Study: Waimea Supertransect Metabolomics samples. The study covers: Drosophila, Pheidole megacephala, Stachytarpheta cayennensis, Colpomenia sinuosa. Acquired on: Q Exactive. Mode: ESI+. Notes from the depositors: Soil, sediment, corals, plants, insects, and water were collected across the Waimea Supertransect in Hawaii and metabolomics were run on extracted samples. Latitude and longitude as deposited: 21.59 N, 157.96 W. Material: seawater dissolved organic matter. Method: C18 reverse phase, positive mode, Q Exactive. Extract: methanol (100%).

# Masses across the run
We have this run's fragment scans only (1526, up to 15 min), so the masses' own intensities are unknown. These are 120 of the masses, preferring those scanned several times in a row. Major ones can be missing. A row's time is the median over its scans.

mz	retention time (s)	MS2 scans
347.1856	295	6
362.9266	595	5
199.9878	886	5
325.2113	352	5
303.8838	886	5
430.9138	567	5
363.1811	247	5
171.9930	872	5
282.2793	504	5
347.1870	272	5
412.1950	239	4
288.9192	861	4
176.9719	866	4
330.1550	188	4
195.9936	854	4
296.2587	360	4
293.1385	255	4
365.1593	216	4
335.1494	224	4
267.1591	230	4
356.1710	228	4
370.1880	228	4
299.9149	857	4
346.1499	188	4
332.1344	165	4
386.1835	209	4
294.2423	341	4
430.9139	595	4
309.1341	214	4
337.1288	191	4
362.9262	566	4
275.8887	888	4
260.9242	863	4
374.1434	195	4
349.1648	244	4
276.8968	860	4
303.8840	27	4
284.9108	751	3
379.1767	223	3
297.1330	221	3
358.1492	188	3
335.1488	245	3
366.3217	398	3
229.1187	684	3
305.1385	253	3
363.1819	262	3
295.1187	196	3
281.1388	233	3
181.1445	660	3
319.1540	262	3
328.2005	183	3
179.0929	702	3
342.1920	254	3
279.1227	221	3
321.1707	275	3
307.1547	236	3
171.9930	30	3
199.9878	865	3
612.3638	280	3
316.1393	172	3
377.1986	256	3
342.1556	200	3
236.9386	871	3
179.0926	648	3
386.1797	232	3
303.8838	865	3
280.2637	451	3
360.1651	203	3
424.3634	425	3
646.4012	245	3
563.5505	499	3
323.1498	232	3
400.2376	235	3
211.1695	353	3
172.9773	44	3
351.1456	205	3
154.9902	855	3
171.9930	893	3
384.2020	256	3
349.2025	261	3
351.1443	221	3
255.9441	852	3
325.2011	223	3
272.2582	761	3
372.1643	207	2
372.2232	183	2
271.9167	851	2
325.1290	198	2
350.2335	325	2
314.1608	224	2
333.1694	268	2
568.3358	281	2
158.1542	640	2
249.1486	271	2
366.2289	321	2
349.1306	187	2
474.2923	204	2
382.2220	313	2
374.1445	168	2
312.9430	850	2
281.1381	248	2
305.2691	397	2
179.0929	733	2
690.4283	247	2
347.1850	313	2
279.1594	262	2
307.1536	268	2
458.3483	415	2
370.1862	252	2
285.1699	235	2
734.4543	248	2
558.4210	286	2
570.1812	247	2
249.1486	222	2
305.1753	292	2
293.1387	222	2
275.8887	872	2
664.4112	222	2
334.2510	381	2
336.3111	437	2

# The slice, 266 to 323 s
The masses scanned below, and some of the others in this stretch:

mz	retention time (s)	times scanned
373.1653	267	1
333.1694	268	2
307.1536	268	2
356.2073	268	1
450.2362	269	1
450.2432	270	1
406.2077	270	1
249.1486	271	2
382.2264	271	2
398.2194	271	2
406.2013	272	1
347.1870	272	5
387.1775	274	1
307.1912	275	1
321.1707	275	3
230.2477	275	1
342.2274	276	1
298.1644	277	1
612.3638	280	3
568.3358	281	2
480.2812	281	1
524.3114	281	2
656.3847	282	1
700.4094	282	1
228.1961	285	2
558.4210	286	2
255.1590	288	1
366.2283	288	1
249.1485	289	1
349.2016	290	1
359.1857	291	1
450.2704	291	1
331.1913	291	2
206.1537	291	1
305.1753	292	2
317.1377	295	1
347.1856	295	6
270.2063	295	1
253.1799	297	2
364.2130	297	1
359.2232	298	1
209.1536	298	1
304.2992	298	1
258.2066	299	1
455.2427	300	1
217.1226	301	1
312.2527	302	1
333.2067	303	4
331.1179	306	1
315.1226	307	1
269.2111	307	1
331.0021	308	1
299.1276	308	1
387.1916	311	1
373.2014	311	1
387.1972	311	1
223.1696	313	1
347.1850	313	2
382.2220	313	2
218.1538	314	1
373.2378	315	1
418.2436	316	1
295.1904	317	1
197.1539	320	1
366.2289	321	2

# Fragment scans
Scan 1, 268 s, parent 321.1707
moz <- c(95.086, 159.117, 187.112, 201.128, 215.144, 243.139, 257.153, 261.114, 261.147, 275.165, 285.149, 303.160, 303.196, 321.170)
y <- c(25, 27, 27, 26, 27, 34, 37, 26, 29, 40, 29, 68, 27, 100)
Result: Ion formula C18H25O5+; adduct and structure open.
Peak formulas, by exact mass: 321.170 = C18H25O5+ (precursor) | 303.160 = C18H23O4+ (H2O lost) | 285.149 = C18H21O3+ (2 H2O lost) | 275.165 = C17H23O3+ (CH2O2 lost) | 261.114 = C15H17O4+ (C3H8O lost) | 257.153 = C17H21O2+ (CH2O2 + H2O lost) | 243.139 = C16H19O2+ (C2H6O3 lost) | 215.144 = C15H19O+ (C3H6O4 lost) | 201.128 = C14H17O+ (C4H8O4 lost) | 187.112 = C13H15O+ (C5H10O4 lost) | 159.117 = C12H15+ (C6H10O5 lost) | 95.086 = C7H11+

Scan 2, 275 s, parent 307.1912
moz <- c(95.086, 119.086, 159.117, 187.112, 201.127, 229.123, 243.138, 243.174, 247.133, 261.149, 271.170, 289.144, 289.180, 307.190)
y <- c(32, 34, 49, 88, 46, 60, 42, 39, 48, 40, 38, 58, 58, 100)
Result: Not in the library, but it fragments like Damsin (C=C1C(=O)OC2C1CCC(C)C1CCC(=O)C12C) offset by +58.0419 = +C3H6O. So [M+H]+ of C18H26O4. The link is tentative.
Peak formulas, by exact mass: 307.190 = C18H27O4+ (precursor) | 289.180 = C18H25O3+ (H2O lost) | 271.170 = C18H23O2+ (2 H2O lost) | 247.133 = C15H19O3+ (C3H8O lost) | 243.174 = C17H23O+ (CH2O2 + H2O lost) | 229.123 = C15H17O2+ | 201.127 = C14H17O+ (C4H10O3 lost) | 187.112 = C13H15O+ (C5H12O3 lost) | 159.117 = C12H15+ (C6H12O4 lost) | 119.086 = C9H11+ (C9H16O4 lost) | 95.086 = C7H11+

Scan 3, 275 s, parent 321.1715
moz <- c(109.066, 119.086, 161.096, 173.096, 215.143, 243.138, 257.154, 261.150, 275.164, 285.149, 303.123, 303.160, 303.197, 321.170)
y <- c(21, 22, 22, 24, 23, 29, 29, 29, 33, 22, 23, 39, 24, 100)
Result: Ion formula C18H25O5+; adduct and structure open.
Peak formulas, by exact mass: 321.170 = C18H25O5+ (precursor) | 303.160 = C18H23O4+ (H2O lost) | 285.149 = C18H21O3+ (2 H2O lost) | 275.164 = C17H23O3+ (CH2O2 lost) | 261.150 = C16H21O3+ (C2H4O2 lost) | 257.154 = C17H21O2+ (CH2O2 + H2O lost) | 243.138 = C16H19O2+ (C2H6O3 lost) | 173.096 = C12H13O+ (C6H12O4 lost) | 161.096 = C11H13O+ (C7H12O4 lost) | 119.086 = C9H11+ | 109.066 = C7H9O+

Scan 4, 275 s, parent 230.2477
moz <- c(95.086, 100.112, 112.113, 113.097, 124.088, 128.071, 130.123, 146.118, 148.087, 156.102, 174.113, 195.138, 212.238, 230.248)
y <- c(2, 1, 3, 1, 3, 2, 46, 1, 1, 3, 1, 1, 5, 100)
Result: Ion C14H32NO+, likely [M+H]+ of C14H31NO; structure open.
Peak formulas, by exact mass: 230.248 = C14H32NO+ (precursor) | 212.238 = C14H30N+ (H2O lost) | 130.123 = C7H16NO+ (C7H16 lost) | 112.113 = C7H14N+ | 95.086 = C7H11+

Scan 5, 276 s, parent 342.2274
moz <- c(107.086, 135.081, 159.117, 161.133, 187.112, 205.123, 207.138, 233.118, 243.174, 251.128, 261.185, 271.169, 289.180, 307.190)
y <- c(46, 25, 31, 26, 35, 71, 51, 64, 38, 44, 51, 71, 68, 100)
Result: Ion C18H32NO5+, likely [M+NH4]+ of C18H28O5; structure open.
Peak formulas, by exact mass: 307.190 = C18H27O4+ (H2O + NH3 lost) | 289.180 = C18H25O3+ (2 H2O + NH3 lost) | 271.169 = C18H23O2+ | 261.185 = C17H25O2+ | 243.174 = C17H23O+ | 207.138 = C13H19O2+ (C5H13NO3 lost) | 187.112 = C13H15O+ | 161.133 = C12H17+ (C6H15NO5 lost) | 159.117 = C12H15+ | 135.081 = C9H11O+ | 107.086 = C8H11+

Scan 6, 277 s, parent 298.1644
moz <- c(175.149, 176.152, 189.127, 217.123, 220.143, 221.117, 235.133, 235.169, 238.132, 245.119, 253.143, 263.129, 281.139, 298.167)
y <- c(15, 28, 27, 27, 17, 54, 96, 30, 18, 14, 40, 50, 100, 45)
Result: Ion C15H24NO5+, likely [M+NH4]+ of C15H20O5; structure open.
Peak formulas, by exact mass: 298.167 = C15H24NO5+ (precursor) | 281.139 = C15H21O5+ (NH3 lost) | 263.129 = C15H19O4+ (H2O + NH3 lost) | 253.143 = C14H21O4+ (CH3NO lost) | 245.119 = C15H17O3+ (2 H2O + NH3 lost) | 235.133 = C14H19O3+ (CH5NO2 lost) | 221.117 = C13H17O3+ (C2H7NO2 lost) | 217.123 = C14H17O2+ | 189.127 = C13H17O+ (C2H7NO4 lost) | 175.149 = C13H19+ (C2H5NO5 lost)

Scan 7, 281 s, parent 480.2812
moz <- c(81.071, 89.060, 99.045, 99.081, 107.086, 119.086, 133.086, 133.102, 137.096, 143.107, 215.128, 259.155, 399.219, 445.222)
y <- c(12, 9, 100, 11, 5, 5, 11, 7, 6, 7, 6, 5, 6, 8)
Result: Ion C22H42NO10+, likely [M+NH4]+ of C22H38O10; structure open.
Peak formulas, by exact mass: 259.155 = C13H23O5+ | 215.128 = C11H19O4+ | 143.107 = C8H15O2+ | 137.096 = C9H13O+ | 133.102 = C10H13+ | 133.086 = C6H13O3+ | 119.086 = C9H11+ | 107.086 = C8H11+ | 99.081 = C6H11O+ | 99.045 = C5H7O2+ | 89.060 = C4H9O2+ | 81.071 = C6H9+

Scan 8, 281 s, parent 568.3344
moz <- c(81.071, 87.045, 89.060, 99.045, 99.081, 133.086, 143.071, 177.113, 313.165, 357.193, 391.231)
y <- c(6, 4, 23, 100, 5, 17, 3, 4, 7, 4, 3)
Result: Ion C26H50NO12+, likely [M+NH4]+ of C26H46O12; structure open.
Peak formulas, by exact mass: 133.086 = C6H13O3+ | 99.081 = C6H11O+ | 99.045 = C5H7O2+ | 89.060 = C4H9O2+ | 87.045 = C4H7O2+ | 81.071 = C6H9+

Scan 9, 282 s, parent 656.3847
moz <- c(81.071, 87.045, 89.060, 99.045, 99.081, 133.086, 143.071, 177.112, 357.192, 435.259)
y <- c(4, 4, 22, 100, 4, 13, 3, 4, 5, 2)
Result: Ion C30H58NO14+, likely [M+NH4]+ of C30H54O14; structure open.
Peak formulas, by exact mass: 357.192 = C18H29O7+ | 177.112 = C8H17O4+ | 133.086 = C6H13O3+ | 99.081 = C6H11O+ | 99.045 = C5H7O2+ | 89.060 = C4H9O2+

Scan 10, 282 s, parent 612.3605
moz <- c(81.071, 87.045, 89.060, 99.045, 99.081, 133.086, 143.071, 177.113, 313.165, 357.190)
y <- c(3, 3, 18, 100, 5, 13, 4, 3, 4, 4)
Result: Ion C28H54NO13+, likely [M+NH4]+ of C28H50O13; structure open. Likely class: Carboxylic acids and derivatives.
Peak formulas, by exact mass: 313.165 = C16H25O6+ | 143.071 = C7H11O3+ | 133.086 = C6H13O3+ | 99.081 = C6H11O+ | 99.045 = C5H7O2+ | 89.060 = C4H9O2+

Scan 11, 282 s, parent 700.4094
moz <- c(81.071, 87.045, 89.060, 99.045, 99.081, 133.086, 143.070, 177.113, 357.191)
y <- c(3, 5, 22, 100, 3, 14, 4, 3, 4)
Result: Ion C32H62NO15+, likely [M+NH4]+ of C32H58O15; structure open.
Peak formulas, by exact mass: 143.070 = C7H11O3+ | 133.086 = C6H13O3+ | 99.045 = C5H7O2+ | 89.060 = C4H9O2+ | 87.045 = C4H7O2+

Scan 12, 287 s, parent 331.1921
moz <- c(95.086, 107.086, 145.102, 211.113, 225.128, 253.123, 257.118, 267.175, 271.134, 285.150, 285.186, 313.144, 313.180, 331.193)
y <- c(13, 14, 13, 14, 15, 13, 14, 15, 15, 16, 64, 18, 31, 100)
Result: Ion formula C20H27O4+; adduct and structure open.
Peak formulas, by exact mass: 331.193 = C20H27O4+ (precursor) | 313.180 = C20H25O3+ (H2O lost) | 285.186 = C19H25O2+ (CH2O2 lost) | 285.150 = C18H21O3+ (C2H6O lost) | 271.134 = C17H19O3+ (C3H8O lost) | 267.175 = C19H23O+ (CH2O2 + H2O lost) | 257.118 = C16H17O3+ (C4H10O lost) | 253.123 = C17H17O2+ | 225.128 = C16H17O+ (C4H10O3 lost) | 211.113 = C15H15O+ (C5H12O3 lost) | 145.102 = C11H13+ (C9H14O4 lost) | 107.086 = C8H11+ | 95.086 = C7H11+

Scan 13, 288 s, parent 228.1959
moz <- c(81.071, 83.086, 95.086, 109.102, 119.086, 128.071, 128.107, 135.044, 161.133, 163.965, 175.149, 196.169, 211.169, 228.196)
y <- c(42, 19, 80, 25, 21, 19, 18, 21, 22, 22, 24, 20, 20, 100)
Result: Ion formula C13H26NO2+; adduct and structure open.
Peak formulas, by exact mass: 228.196 = C13H26NO2+ (precursor) | 211.169 = C13H23O2+ (NH3 lost) | 196.169 = C12H22NO+ (CH4O lost) | 175.149 = C13H19+ (2 H2O + NH3 lost) | 161.133 = C12H17+ | 119.086 = C9H11+ | 109.102 = C8H13+ (C5H13NO2 lost) | 95.086 = C7H11+ (C6H15NO2 lost) | 83.086 = C6H11+ (C7H15NO2 lost) | 81.071 = C6H9+ (C7H17NO2 lost)

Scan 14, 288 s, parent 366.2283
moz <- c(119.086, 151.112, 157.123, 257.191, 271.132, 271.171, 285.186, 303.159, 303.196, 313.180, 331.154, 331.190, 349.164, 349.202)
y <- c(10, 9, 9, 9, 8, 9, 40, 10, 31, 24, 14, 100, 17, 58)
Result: Ion C20H32NO5+, likely [M+NH4]+ of C20H28O5; structure open.
Peak formulas, by exact mass: 349.202 = C20H29O5+ (NH3 lost) | 331.190 = C20H27O4+ (H2O + NH3 lost) | 313.180 = C20H25O3+ (2 H2O + NH3 lost) | 303.196 = C19H27O3+ (CH5NO2 lost) | 303.159 = C18H23O4+ | 285.186 = C19H25O2+ | 271.171 = C18H23O2+ | 257.191 = C18H25O+ (C2H7NO4 lost) | 157.123 = C9H17O2+ | 151.112 = C10H15O+ | 119.086 = C9H11+

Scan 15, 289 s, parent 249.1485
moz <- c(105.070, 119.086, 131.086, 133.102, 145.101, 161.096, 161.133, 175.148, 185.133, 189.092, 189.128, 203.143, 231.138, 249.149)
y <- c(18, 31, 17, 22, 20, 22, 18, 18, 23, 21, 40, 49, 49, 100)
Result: Ion formula C15H21O3+; adduct and structure open.
Peak formulas, by exact mass: 249.149 = C15H21O3+ (precursor) | 231.138 = C15H19O2+ (H2O lost) | 203.143 = C14H19O+ (CH2O2 lost) | 189.128 = C13H17O+ (C2H4O2 lost) | 189.092 = C12H13O2+ (C3H8O lost) | 185.133 = C14H17+ (CH2O2 + H2O lost) | 175.148 = C13H19+ (C2H2O3 lost) | 161.133 = C12H17+ (C3H4O3 lost) | 161.096 = C11H13O+ (C4H8O2 lost) | 145.101 = C11H13+ (C4H8O3 lost) | 133.102 = C10H13+ (C5H8O3 lost) | 131.086 = C10H11+ (C5H10O3 lost) | 119.086 = C9H11+ (C6H10O3 lost) | 105.070 = C8H9+ (C7H12O3 lost)

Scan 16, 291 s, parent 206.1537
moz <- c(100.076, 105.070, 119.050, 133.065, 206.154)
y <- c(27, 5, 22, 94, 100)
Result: Ion C13H20NO+, likely [M+H]+ of C13H19NO; structure open.
Peak formulas, by exact mass: 206.154 = C13H20NO+ (precursor) | 133.065 = C9H9O+ (C4H11N lost) | 119.050 = C8H7O+ (C5H13N lost) | 105.070 = C8H9+ (C5H11NO lost) | 100.076 = C5H10NO+ (C8H10 lost)

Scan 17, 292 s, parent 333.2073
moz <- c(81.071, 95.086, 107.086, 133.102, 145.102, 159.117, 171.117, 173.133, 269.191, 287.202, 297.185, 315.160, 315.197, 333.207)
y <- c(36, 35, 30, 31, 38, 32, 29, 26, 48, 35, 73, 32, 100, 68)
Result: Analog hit: FA 20:5;O | [M+H-H2O]+ | delta +31.9898 | +O2. Ion formula C20H29O4+. The link is tentative.
Peak formulas, by exact mass: 333.207 = C20H29O4+ (precursor) | 315.197 = C20H27O3+ (H2O lost) | 297.185 = C20H25O2+ (2 H2O lost) | 173.133 = C13H17+ (C7H12O4 lost) | 171.117 = C13H15+ (C7H14O4 lost) | 159.117 = C12H15+ (C8H14O4 lost) | 145.102 = C11H13+ (C9H16O4 lost) | 133.102 = C10H13+ | 107.086 = C8H11+ | 95.086 = C7H11+ | 81.071 = C6H9+

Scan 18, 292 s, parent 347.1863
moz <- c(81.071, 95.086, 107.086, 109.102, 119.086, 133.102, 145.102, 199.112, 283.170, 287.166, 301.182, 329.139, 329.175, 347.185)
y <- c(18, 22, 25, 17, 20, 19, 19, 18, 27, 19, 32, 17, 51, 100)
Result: Ion formula C20H27O5+; adduct and structure open.
Peak formulas, by exact mass: 347.185 = C20H27O5+ (precursor) | 329.175 = C20H25O4+ (H2O lost) | 301.182 = C19H25O3+ (CH2O2 lost) | 287.166 = C18H23O3+ (C2H4O2 lost) | 283.170 = C19H23O2+ (CH2O2 + H2O lost) | 199.112 = C14H15O+ (C6H12O4 lost) | 145.102 = C11H13+ | 133.102 = C10H13+ | 119.086 = C9H11+ | 109.102 = C8H13+ | 107.086 = C8H11+ | 95.086 = C7H11+ | 81.071 = C6H9+

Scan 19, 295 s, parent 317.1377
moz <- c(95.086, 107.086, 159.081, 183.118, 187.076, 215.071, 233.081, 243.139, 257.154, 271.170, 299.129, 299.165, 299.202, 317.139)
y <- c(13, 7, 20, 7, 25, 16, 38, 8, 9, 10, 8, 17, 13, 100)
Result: Ion formula C18H21O5+; adduct and structure open.
Peak formulas, by exact mass: 317.139 = C18H21O5+ (precursor) | 299.129 = C18H19O4+ (H2O lost) | 243.139 = C16H19O2+ (C2H2O3 lost) | 233.081 = C13H13O4+ (C5H8O lost) | 215.071 = C13H11O3+ (C5H10O2 lost) | 187.076 = C12H11O2+ (C6H10O3 lost) | 183.118 = C14H15+ (C4H6O5 lost) | 159.081 = C11H11O+ (C7H10O4 lost) | 107.086 = C8H11+ | 95.086 = C7H11+

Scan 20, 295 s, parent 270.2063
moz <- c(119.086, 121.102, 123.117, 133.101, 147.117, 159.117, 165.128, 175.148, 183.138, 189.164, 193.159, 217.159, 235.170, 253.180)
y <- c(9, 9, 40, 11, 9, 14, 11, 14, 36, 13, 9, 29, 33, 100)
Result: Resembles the [M+NH4]+ spectrum of 5-(1,2,4a,5-tetramethyl-7-oxo-3,4,8,8a-tetrahydro-2H-naphthalen-1-yl)-3-methylpentanoic acid (CC1=CC(=O)CC2C1(C)CCC(C)C2(C)CCC(C)CC(=O)O, m/z 338.2690); the precursor differs by -C5H8. So [M+NH4]+ of C15H24O3. Treat the relationship as a lead only.
Peak formulas, by exact mass: 253.180 = C15H25O3+ (NH3 lost) | 235.170 = C15H23O2+ (H2O + NH3 lost) | 217.159 = C15H21O+ (2 H2O + NH3 lost) | 189.164 = C14H21+ | 175.148 = C13H19+ | 165.128 = C11H17O+ (C4H11NO2 lost) | 159.117 = C12H15+ | 147.117 = C11H15+ | 133.101 = C10H13+ | 123.117 = C9H15+ (C6H13NO3 lost) | 121.102 = C9H13+ (C6H15NO3 lost) | 119.086 = C9H11+

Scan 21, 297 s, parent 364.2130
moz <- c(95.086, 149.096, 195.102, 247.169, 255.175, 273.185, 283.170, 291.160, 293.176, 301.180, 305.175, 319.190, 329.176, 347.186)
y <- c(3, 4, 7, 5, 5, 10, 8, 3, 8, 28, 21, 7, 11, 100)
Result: Ion C20H30NO5+, likely [M+NH4]+ of C20H26O5; structure open.
Peak formulas, by exact mass: 347.186 = C20H27O5+ (NH3 lost) | 329.176 = C20H25O4+ (H2O + NH3 lost) | 319.190 = C19H27O4+ (CH3NO lost) | 305.175 = C18H25O4+ (C2H5NO lost) | 301.180 = C19H25O3+ (CH5NO2 lost) | 293.176 = C17H25O4+ (C3H5NO lost) | 283.170 = C19H23O2+ | 273.185 = C18H25O2+ (C2H5NO3 lost) | 255.175 = C18H23O+ (C2H7NO4 lost) | 247.169 = C16H23O2+ (C4H7NO3 lost) | 195.102 = C11H15O3+ (C9H15NO2 lost) | 149.096 = C10H13O+

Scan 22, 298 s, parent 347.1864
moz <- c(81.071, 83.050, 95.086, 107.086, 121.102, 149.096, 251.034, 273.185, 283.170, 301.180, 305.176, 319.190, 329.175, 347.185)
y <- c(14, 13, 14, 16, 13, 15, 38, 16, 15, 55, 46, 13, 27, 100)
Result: Appears at about the same time as scan 21, and together they fit one molecule, C20H26O5, as [M+NH4]+ there and [M+H]+ here. So this ion is probably C20H27O5+.
Peak formulas, by exact mass: 347.185 = C20H27O5+ (precursor) | 329.175 = C20H25O4+ (H2O lost) | 319.190 = C19H27O4+ (CO lost) | 305.176 = C18H25O4+ (C2H2O lost) | 301.180 = C19H25O3+ (CH2O2 lost) | 283.170 = C19H23O2+ (CH2O2 + H2O lost) | 273.185 = C18H25O2+ (C2H2O3 lost) | 149.096 = C10H13O+ (C10H14O4 lost) | 121.102 = C9H13+ | 107.086 = C8H11+ | 95.086 = C7H11+ | 83.050 = C5H7O+ | 81.071 = C6H9+

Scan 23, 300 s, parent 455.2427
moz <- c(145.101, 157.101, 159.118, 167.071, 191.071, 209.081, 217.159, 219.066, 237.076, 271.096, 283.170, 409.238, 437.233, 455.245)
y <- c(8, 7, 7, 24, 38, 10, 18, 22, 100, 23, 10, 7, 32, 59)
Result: Level 4: C27H35O6+.
Peak formulas, by exact mass: 455.245 = C27H35O6+ (precursor) | 437.233 = C27H33O5+ (H2O lost) | 409.238 = C26H33O4+ (CH2O2 lost) | 283.170 = C19H23O2+ (C8H12O4 lost) | 271.096 = C16H15O4+ (C11H20O2 lost) | 237.076 = C12H13O5+ | 219.066 = C12H11O4+ | 217.159 = C15H21O+ | 209.081 = C11H13O4+ | 191.071 = C11H11O3+ | 167.071 = C9H11O3+ | 159.118 = C12H15+ | 157.101 = C12H13+ | 145.101 = C11H13+

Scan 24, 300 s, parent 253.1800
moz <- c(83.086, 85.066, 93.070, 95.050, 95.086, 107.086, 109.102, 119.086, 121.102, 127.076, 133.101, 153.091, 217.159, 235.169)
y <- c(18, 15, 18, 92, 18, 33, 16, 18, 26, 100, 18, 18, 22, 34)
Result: Elutes with scan 20, and the two masses fit one molecule, C15H24O3, as [M+NH4]+ there and [M+H]+ here. That would make the ion C15H25O3+.
Peak formulas, by exact mass: 235.169 = C15H23O2+ (H2O lost) | 217.159 = C15H21O+ (2 H2O lost) | 153.091 = C9H13O2+ (C6H12O lost) | 133.101 = C10H13+ (C5H12O3 lost) | 127.076 = C7H11O2+ (C8H14O lost) | 121.102 = C9H13+ (C6H12O3 lost) | 119.086 = C9H11+ (C6H14O3 lost) | 109.102 = C8H13+ (C7H12O3 lost) | 107.086 = C8H11+ (C7H14O3 lost) | 95.086 = C7H11+ (C8H14O3 lost) | 95.050 = C6H7O+ (C9H18O2 lost) | 93.070 = C7H9+ (C8H16O3 lost) | 85.066 = C5H9O+ (C10H16O2 lost) | 83.086 = C6H11+ (C9H14O3 lost)

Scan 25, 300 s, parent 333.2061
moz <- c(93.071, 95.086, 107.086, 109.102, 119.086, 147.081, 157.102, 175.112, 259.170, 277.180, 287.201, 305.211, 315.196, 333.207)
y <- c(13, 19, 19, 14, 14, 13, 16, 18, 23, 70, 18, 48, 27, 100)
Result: Ion formula C20H29O4+; adduct and structure open.
Peak formulas, by exact mass: 333.207 = C20H29O4+ (precursor) | 315.196 = C20H27O3+ (H2O lost) | 305.211 = C19H29O3+ (CO lost) | 287.201 = C19H27O2+ (CH2O2 lost) | 277.180 = C17H25O3+ (C3H4O lost) | 259.170 = C17H23O2+ (C3H6O2 lost) | 175.112 = C12H15O+ (C8H14O3 lost) | 157.102 = C12H13+ (C8H16O4 lost) | 147.081 = C10H11O+ (C10H18O3 lost) | 119.086 = C9H11+ | 109.102 = C8H13+ | 107.086 = C8H11+ | 95.086 = C7H11+ | 93.071 = C7H9+

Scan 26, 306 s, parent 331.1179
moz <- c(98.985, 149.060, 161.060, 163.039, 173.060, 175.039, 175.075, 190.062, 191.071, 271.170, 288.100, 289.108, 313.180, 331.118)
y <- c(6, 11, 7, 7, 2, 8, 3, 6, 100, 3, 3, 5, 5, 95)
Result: Tentative composition C18H19O6+.
Peak formulas, by exact mass: 331.118 = C18H19O6+ (precursor) | 289.108 = C16H17O5+ (C2H2O lost) | 191.071 = C11H11O3+ (C7H8O3 lost) | 175.039 = C10H7O3+ (C8H12O3 lost) | 163.039 = C9H7O3+ (C9H12O3 lost) | 161.060 = C10H9O2+ (C8H10O4 lost) | 149.060 = C9H9O2+ (C9H10O4 lost)

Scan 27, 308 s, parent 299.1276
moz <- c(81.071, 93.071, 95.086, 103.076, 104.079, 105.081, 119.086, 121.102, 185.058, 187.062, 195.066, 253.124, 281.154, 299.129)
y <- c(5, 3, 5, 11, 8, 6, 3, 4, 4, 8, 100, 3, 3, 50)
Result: Ion C18H19O4+, likely [M+H]+ of C18H18O4; structure open.
Peak formulas, by exact mass: 299.129 = C18H19O4+ (precursor) | 195.066 = C10H11O4+ (C8H8 lost) | 103.076 = C5H11O2+ (C13H8O2 lost) | 95.086 = C7H11+ | 81.071 = C6H9+

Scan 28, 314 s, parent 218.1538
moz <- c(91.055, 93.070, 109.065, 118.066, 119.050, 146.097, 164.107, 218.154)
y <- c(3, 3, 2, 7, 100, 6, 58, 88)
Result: Ion C14H20NO+, likely [M+H]+ of C14H19NO; structure open. Likely class: Benzene and substituted derivatives.
Peak formulas, by exact mass: 218.154 = C14H20NO+ (precursor) | 164.107 = C10H14NO+ (C4H6 lost) | 146.097 = C10H12N+ (C4H8O lost) | 119.050 = C8H7O+ (C6H13N lost) | 118.066 = C8H8N+ (C6H12O lost)

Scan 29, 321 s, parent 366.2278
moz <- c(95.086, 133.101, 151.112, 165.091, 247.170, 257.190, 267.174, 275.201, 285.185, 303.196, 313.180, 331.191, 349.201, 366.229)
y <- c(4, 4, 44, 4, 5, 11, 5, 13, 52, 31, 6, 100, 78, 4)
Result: Ion C20H32NO5+, likely [M+NH4]+ of C20H28O5; structure open.
Peak formulas, by exact mass: 366.229 = C20H32NO5+ (precursor) | 349.201 = C20H29O5+ (NH3 lost) | 331.191 = C20H27O4+ (H2O + NH3 lost) | 313.180 = C20H25O3+ (2 H2O + NH3 lost) | 303.196 = C19H27O3+ (CH5NO2 lost) | 285.185 = C19H25O2+ | 275.201 = C18H27O2+ (C2H5NO3 lost) | 267.174 = C19H23O+ | 257.190 = C18H25O+ (C2H7NO4 lost) | 247.170 = C16H23O2+ (C4H9NO3 lost) | 151.112 = C10H15O+ | 133.101 = C10H13+ | 95.086 = C7H11+

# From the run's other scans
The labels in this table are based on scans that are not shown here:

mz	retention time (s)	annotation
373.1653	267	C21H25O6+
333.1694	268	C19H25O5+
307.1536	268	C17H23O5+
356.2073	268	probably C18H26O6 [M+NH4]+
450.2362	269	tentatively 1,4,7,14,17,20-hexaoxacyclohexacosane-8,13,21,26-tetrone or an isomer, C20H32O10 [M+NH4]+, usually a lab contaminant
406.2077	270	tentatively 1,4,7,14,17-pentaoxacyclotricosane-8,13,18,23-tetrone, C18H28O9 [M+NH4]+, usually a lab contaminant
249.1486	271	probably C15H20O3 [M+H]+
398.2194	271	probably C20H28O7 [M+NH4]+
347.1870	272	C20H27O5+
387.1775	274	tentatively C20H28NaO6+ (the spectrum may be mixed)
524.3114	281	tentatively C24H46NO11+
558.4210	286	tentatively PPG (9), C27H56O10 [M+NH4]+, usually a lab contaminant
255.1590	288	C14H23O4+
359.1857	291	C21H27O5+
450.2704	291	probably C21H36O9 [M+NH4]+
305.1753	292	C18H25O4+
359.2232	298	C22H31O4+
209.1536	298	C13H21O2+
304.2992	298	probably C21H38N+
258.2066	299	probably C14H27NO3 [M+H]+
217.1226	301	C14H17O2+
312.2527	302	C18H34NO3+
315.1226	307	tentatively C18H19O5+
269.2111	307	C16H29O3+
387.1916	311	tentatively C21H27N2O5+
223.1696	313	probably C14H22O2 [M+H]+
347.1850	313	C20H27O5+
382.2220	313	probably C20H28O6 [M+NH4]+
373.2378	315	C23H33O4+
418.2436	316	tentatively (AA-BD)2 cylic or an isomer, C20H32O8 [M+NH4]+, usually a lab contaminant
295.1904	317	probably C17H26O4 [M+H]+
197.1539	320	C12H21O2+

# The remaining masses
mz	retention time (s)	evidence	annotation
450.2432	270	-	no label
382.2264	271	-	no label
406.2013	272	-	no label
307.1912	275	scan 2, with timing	probably [M+H-H2O]+ of the molecule that gives 342.2274 (C18H28O5)
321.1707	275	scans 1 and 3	C18H25O5+
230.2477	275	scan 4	probably C14H31NO [M+H]+
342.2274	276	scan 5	probably C18H28O5 [M+NH4]+
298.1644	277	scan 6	probably C15H20O5 [M+NH4]+
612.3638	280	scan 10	probably C28H50O13 [M+NH4]+
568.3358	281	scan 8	probably C26H46O12 [M+NH4]+
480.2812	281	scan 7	probably C22H38O10 [M+NH4]+
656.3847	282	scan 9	probably C30H54O14 [M+NH4]+
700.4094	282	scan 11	probably C32H58O15 [M+NH4]+
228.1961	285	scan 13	C13H26NO2+
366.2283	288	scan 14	probably C20H28O5 [M+NH4]+
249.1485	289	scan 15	C15H21O3+
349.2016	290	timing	probably [M+H]+ of the molecule that gives 366.2283 (C20H28O5)
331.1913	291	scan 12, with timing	probably [M+H-H2O]+ of the molecule that gives 366.2283 (C20H28O5)
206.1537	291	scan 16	probably C13H19NO [M+H]+
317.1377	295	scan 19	C18H21O5+
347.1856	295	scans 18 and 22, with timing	probably [M+H]+ of the molecule that gives 364.2130 (C20H26O5)
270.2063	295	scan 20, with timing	probably [M+NH4]+ of the molecule that gives 253.1799 (C15H24O3)
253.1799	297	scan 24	probably C15H24O3 [M+H]+
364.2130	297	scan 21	probably C20H26O5 [M+NH4]+
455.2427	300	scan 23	C27H35O6+
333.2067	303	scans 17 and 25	C20H29O4+
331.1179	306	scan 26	tentatively C18H19O6+
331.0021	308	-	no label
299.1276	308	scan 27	probably C18H18O4 [M+H]+
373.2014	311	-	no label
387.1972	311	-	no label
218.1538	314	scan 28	probably C14H19NO [M+H]+
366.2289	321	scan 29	probably C20H28O5 [M+NH4]+

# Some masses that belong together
- At 276 s, 2 masses probably come from one molecule, C18H28O5: 342.2274 [M+NH4]+ and 307.1912 [M+H-H2O]+.
- At 288 s, 3 masses probably come from one molecule, C20H28O5: 366.2283 [M+NH4]+, 349.2016 [M+H]+ and 331.1913 [M+H-H2O]+.
- At 297 s, 2 masses probably come from one molecule, C15H24O3: 253.1799 [M+H]+ and 270.2063 [M+NH4]+.
- At 297 s, 2 masses probably come from one molecule, C20H26O5: 364.2130 [M+NH4]+ and 347.1856 [M+H]+.